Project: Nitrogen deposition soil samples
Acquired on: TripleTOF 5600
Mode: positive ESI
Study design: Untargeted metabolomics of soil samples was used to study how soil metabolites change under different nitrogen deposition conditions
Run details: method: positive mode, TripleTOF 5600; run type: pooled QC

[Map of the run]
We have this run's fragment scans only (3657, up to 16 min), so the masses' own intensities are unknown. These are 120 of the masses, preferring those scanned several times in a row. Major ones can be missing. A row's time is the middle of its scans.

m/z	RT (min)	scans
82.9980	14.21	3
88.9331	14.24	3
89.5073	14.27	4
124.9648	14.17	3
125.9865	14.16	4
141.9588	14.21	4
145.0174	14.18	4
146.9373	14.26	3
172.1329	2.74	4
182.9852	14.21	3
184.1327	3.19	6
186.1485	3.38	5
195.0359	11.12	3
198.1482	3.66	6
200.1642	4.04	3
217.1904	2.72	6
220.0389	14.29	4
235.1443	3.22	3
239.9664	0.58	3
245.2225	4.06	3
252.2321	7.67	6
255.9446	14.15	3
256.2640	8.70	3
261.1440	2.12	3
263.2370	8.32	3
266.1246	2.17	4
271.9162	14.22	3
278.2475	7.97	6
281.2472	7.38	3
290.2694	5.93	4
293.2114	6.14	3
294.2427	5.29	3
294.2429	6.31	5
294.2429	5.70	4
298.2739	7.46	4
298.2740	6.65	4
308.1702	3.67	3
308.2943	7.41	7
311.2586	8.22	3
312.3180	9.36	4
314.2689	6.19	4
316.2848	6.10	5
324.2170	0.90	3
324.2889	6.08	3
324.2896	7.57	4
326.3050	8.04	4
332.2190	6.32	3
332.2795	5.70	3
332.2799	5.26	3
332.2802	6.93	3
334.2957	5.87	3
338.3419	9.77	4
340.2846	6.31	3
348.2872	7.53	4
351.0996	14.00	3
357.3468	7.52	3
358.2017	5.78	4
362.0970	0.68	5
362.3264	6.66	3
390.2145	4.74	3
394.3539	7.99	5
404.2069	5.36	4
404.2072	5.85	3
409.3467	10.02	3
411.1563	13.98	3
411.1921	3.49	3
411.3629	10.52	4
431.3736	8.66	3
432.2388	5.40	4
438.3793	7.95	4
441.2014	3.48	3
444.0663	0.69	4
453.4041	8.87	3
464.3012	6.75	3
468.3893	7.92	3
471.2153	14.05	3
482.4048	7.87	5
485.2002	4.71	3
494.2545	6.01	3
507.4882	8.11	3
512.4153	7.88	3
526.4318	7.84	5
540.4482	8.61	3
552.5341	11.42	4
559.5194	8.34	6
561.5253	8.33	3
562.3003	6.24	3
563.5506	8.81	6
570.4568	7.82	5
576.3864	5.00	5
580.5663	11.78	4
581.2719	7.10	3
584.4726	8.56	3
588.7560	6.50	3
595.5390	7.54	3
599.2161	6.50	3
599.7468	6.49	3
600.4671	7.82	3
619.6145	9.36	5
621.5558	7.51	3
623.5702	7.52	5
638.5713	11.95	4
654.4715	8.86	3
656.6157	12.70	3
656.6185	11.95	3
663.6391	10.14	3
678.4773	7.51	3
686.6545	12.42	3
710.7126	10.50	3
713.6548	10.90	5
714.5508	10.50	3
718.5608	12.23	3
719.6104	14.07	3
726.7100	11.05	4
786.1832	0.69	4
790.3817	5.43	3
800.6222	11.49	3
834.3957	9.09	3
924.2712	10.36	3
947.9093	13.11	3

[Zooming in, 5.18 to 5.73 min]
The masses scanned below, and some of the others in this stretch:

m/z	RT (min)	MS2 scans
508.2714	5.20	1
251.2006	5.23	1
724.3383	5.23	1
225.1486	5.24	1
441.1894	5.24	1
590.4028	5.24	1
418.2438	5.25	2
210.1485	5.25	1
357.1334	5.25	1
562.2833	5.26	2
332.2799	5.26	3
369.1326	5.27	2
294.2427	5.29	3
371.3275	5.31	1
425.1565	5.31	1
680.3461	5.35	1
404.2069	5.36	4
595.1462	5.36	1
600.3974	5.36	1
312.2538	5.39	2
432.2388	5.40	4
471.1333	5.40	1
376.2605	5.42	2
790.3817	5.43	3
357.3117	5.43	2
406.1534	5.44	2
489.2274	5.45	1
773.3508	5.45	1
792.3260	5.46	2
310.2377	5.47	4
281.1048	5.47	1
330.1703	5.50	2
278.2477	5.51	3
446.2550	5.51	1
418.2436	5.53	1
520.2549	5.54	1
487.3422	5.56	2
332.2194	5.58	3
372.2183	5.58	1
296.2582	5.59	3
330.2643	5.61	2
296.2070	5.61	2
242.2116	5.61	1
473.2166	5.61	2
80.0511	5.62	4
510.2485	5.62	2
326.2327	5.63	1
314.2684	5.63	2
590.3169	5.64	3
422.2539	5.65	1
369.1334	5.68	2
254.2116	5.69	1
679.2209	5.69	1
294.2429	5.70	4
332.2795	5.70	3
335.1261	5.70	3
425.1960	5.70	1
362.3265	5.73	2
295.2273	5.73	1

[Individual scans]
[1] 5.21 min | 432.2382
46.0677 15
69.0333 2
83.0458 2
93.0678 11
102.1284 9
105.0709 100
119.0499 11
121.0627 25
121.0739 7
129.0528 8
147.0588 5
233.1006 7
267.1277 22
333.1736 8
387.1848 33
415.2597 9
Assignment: Low-mass fragments fit 105.0709 C8H9+, 102.1284 C6H16N+.

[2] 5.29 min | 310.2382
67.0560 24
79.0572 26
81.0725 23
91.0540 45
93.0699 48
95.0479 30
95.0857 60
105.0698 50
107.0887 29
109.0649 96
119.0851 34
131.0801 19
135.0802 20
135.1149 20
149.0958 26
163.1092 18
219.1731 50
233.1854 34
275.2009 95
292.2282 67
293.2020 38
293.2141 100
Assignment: The ion is C18H32NO3+. (p = 0.98).
Peak formulas, by exact mass: 292.2282 = C18H30NO2+ loss of H2O; 275.2009 = C18H27O2+ loss of H2O + NH3; 219.1731 = C15H23O+ loss of C3H9NO2; 149.0958 = C10H13O+ loss of C8H19NO2; 135.0802 = C9H11O+ loss of C9H21NO2; 119.0851 = C9H11+ loss of C9H21NO3; 109.0649 = C7H9O+; 105.0698 = C8H9+; 95.0857 = C7H11+; 93.0699 = C7H9+; 91.0540 = C7H7+

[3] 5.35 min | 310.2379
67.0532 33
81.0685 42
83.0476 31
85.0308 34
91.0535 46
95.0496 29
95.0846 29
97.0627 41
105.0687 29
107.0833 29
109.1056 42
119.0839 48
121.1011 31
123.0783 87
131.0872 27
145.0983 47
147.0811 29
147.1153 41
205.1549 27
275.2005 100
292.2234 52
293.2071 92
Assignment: The ion is C18H32NO3+.

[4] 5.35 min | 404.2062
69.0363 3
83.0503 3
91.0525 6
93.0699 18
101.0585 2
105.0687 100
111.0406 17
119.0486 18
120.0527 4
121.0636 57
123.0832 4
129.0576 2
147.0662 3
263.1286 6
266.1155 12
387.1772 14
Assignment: Tentative composition C22H30NO6+. This ion alone may not settle the call.

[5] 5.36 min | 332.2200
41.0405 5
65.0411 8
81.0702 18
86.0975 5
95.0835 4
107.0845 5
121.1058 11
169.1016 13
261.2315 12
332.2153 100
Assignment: Low-mass fragments fit 169.1016 C13H13+, 86.0975 C5H12N+, 81.0702 C6H9+.

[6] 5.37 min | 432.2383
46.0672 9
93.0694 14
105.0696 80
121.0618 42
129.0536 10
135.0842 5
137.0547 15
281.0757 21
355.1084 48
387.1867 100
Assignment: Tentative composition C24H34NO6+. A better scan would help confirm this. Much of the strong signal is not assigned to this ion.

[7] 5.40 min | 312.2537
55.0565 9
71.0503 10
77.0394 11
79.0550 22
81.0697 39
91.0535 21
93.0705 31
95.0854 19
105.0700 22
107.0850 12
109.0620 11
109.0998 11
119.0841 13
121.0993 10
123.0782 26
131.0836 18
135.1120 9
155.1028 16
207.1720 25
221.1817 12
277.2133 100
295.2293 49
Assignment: The ion is C18H34NO3+. A better scan would help confirm this.

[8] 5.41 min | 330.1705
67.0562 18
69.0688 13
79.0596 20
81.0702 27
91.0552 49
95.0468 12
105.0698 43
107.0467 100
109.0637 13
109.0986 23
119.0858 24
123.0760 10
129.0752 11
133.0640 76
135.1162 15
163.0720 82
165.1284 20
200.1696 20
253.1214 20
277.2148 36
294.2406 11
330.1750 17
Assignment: The ion is C19H24NO4+. A better scan would help confirm this. Much of the strong signal is not assigned to this ion.

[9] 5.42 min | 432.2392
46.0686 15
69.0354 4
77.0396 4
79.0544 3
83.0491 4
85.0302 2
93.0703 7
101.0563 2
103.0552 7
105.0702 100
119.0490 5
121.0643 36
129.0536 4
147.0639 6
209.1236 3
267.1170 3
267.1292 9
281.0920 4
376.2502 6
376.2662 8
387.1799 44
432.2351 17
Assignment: Tentative composition C24H34NO6+. (p = 0.85).
Peak formulas, by exact mass: 432.2351 = C24H34NO6+ (precursor); 387.1799 = C22H27O6+ loss of C2H7N; 376.2502 = C22H34NO4+ loss of C2O2; 129.0536 = C6H9O3+; 121.0643 = C8H9O+; 119.0490 = C8H7O+; 105.0702 = C8H9+; 103.0552 = C8H7+; 93.0703 = C7H9+

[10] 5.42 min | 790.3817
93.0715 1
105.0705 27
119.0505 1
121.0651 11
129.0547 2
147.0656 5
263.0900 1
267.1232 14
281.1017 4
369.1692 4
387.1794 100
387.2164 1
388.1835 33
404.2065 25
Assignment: Tentative composition C44H56NO12+. This ion alone may not settle the call. (p = 0.65).
Peak formulas, by exact mass: 404.2065 = C22H30NO6+; 387.1794 = C22H27O6+; 369.1692 = C22H25O5+; 267.1232 = C14H19O5+; 147.0656 = C6H11O4+; 121.0651 = C8H9O+; 105.0705 = C8H9+

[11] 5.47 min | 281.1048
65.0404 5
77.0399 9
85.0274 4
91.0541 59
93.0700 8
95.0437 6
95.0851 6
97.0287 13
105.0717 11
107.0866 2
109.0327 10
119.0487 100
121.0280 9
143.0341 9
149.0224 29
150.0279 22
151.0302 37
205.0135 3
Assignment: Precursor loses C6H8O6 to 105.0717. Low-mass fragments fit 95.0851 C7H11+, 93.0700 C7H9+, 91.0541 C7H7+.

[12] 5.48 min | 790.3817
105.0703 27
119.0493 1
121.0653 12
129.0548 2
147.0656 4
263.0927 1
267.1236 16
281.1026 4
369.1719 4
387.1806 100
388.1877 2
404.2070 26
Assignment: Tentative composition C44H56NO12+. This ion alone may not settle the call. (p = 0.64).
Peak formulas, by exact mass: 404.2070 = C22H30NO6+; 387.1806 = C22H27O6+; 281.1026 = C14H17O6+; 267.1236 = C14H19O5+; 147.0656 = C6H11O4+; 121.0653 = C8H9O+; 105.0703 = C8H9+

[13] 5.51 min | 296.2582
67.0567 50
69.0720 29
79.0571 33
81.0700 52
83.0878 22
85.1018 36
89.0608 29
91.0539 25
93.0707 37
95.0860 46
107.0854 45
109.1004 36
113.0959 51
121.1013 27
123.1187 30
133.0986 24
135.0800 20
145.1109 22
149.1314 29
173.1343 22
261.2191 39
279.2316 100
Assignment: Probably FA 18:2;O amide, C18H33NO2, as [M+H]+. (p = 0.75).
Peak formulas, by exact mass: 279.2316 = C18H31O2+ loss of NH3; 135.0800 = C9H11O+; 121.1013 = C9H13+ loss of C9H21NO2; 113.0959 = C7H13O+ loss of C11H21NO; 109.1004 = C8H13+ loss of C10H21NO2; 107.0854 = C8H11+ loss of C10H23NO2; 95.0860 = C7H11+; 93.0707 = C7H9+; 91.0539 = C7H7+; 85.1018 = C6H13+; 81.0700 = C6H9+

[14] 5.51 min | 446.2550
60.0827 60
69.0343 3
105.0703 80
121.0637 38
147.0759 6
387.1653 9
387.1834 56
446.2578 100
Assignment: Precursor loses C3H9N to 387.1834. Low-mass fragments fit 147.0759 C5H11N2O3+, 105.0703 C8H9+.

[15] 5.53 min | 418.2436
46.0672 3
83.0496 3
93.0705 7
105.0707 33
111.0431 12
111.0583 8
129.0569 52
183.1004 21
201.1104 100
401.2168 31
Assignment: The ion is C20H36NO8+. (p = 1.00).
Peak formulas, by exact mass: 401.2168 = C20H33O8+ loss of NH3; 111.0431 = C6H7O2+; 105.0707 = C8H9+; 93.0705 = C7H9+

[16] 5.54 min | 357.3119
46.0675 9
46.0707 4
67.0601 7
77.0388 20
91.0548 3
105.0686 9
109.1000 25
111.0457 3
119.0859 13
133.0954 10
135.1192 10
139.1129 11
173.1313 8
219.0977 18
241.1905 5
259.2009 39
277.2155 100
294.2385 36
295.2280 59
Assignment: Tentative composition C20H41N2O3+. Much of the strong signal is not assigned to this ion.

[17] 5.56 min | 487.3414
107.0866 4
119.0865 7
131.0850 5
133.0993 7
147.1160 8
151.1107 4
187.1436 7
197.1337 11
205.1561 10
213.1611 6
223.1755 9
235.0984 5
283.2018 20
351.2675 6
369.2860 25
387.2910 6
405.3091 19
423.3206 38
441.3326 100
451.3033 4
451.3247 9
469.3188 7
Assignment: Ion C30H47O5+, likely [M+H]+ of C30H46O5; structure open. Much of the strong signal is not assigned to this ion.

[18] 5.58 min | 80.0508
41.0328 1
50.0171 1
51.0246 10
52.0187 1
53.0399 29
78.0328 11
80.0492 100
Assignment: The ion is C5H6N+.

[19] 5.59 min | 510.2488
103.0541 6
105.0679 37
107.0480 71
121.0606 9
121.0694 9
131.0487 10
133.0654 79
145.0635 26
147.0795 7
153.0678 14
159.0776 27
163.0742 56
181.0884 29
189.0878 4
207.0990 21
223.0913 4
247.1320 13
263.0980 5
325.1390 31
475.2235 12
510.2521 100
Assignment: The ion is C29H36NO7+. A better scan would help confirm this.

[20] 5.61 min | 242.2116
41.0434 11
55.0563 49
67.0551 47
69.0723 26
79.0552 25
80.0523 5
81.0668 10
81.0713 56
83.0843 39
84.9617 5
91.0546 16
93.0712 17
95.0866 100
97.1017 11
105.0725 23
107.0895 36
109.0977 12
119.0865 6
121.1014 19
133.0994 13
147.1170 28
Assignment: The ion is C14H28NO2+. A better scan would help confirm this.

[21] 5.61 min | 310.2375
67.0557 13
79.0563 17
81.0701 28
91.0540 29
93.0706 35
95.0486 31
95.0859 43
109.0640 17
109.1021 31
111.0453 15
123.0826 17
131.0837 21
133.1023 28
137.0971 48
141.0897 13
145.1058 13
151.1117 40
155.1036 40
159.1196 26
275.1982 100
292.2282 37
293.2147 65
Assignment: The ion is C18H32NO3+. (p = 1.00).
Peak formulas, by exact mass: 292.2282 = C18H30NO2+ loss of H2O; 151.1117 = C10H15O+ loss of C8H17NO2; 137.0971 = C9H13O+ loss of C9H19NO2; 133.1023 = C10H13+ loss of C8H19NO3; 109.1021 = C8H13+; 109.0640 = C7H9O+; 95.0859 = C7H11+; 95.0486 = C6H7O+; 93.0706 = C7H9+; 91.0540 = C7H7+; 81.0701 = C6H9+

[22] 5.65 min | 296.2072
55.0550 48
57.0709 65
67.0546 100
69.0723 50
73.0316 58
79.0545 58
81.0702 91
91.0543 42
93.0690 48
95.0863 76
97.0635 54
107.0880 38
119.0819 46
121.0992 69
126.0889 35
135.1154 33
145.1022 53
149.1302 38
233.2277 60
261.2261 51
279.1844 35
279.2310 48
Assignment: Tentative formulas, best first: C13H30NO6+ 0.44. Low-mass fragments fit 95.0863 C7H11+, 91.0543 C7H7+, 81.0702 C6H9+, 79.0545 C6H7+, 67.0546 C5H7+, 57.0709 C4H9+, 55.0550 C4H7+.

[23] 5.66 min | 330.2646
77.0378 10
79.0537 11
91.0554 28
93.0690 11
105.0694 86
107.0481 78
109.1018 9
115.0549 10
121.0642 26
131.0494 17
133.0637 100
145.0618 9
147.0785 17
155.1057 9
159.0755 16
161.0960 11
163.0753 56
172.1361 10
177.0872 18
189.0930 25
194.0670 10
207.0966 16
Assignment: Tentative composition C18H36NO4+. (p = 0.77).
Peak formulas, by exact mass: 163.0753 = C10H11O2+; 161.0960 = C11H13O+; 155.1057 = C9H15O2+ loss of C9H21NO2; 131.0494 = C9H7O+; 121.0642 = C8H9O+; 115.0549 = C9H7+; 109.1018 = C8H13+; 107.0481 = C7H7O+; 105.0694 = C8H9+; 93.0690 = C7H9+; 91.0554 = C7H7+; 79.0537 = C6H7+; 77.0378 = C6H5+

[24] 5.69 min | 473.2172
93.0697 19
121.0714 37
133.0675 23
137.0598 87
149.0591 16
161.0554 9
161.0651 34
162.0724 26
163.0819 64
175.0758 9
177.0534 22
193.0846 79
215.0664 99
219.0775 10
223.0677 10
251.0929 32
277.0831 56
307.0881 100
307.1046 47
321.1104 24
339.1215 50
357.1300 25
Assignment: Tentative composition C26H33O8+. A better scan would help confirm this.

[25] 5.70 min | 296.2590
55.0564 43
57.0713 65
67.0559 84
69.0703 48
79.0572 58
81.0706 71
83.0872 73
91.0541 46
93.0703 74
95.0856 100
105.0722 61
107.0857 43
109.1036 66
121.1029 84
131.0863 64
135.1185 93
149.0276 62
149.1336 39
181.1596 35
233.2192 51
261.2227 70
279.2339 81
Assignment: The ion is C18H34NO2+. A better scan would help confirm this. Much of the strong signal is not assigned to this ion.

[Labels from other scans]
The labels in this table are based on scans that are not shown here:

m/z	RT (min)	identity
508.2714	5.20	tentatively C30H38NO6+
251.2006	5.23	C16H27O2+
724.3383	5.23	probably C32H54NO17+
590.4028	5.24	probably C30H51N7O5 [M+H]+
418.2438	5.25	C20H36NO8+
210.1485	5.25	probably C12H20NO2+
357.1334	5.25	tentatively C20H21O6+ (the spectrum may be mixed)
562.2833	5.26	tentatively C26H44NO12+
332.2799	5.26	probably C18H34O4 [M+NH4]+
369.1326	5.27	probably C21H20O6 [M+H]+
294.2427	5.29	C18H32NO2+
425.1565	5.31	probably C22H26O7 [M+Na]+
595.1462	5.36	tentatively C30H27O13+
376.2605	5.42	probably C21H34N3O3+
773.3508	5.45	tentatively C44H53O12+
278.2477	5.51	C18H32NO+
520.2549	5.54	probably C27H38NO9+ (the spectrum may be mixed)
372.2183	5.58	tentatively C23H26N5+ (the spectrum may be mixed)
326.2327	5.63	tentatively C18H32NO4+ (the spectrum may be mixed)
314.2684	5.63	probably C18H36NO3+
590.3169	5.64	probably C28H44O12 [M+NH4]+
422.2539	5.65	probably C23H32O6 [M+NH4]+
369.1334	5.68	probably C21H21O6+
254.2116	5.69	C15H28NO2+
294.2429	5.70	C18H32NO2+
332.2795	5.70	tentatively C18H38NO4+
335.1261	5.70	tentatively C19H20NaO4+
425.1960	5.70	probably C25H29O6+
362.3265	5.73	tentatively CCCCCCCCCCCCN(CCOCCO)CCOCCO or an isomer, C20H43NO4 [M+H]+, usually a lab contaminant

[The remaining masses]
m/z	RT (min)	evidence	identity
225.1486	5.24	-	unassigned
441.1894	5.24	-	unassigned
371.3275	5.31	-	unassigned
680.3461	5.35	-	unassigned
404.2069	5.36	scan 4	tentatively C22H30NO6+
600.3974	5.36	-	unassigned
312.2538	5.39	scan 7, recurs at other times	probably C18H34NO3+ (perhaps background, or a peak's tail)
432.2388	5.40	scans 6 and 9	tentatively C24H34NO6+ (the spectrum may be mixed)
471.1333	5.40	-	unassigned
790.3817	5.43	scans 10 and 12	tentatively C44H56NO12+
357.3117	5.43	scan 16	tentatively C20H41N2O3+ (the spectrum may be mixed)
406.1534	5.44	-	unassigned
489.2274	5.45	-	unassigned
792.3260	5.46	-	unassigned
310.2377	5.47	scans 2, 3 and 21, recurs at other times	C18H32NO3+ (perhaps background, or a peak's tail)
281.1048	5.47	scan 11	unassigned
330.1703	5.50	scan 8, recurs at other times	probably C19H24NO4+ (the spectrum may be mixed) (perhaps background, or a peak's tail)
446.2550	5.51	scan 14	unassigned
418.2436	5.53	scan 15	C20H36NO8+
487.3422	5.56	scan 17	probably C30H46O5 [M+H]+ (the spectrum may be mixed)
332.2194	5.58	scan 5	unassigned
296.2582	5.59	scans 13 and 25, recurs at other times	likely FA 18:2;O amide, C18H33NO2 [M+H]+ (perhaps background, or a peak's tail)
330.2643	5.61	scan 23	tentatively C18H36NO4+
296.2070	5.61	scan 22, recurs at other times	unassigned (perhaps background, or a peak's tail)
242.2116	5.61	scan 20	probably C14H28NO2+
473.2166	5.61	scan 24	tentatively C26H33O8+
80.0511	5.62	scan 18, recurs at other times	probably C5H6N+ (perhaps background, or a peak's tail)
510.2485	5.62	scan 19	probably C29H36NO7+
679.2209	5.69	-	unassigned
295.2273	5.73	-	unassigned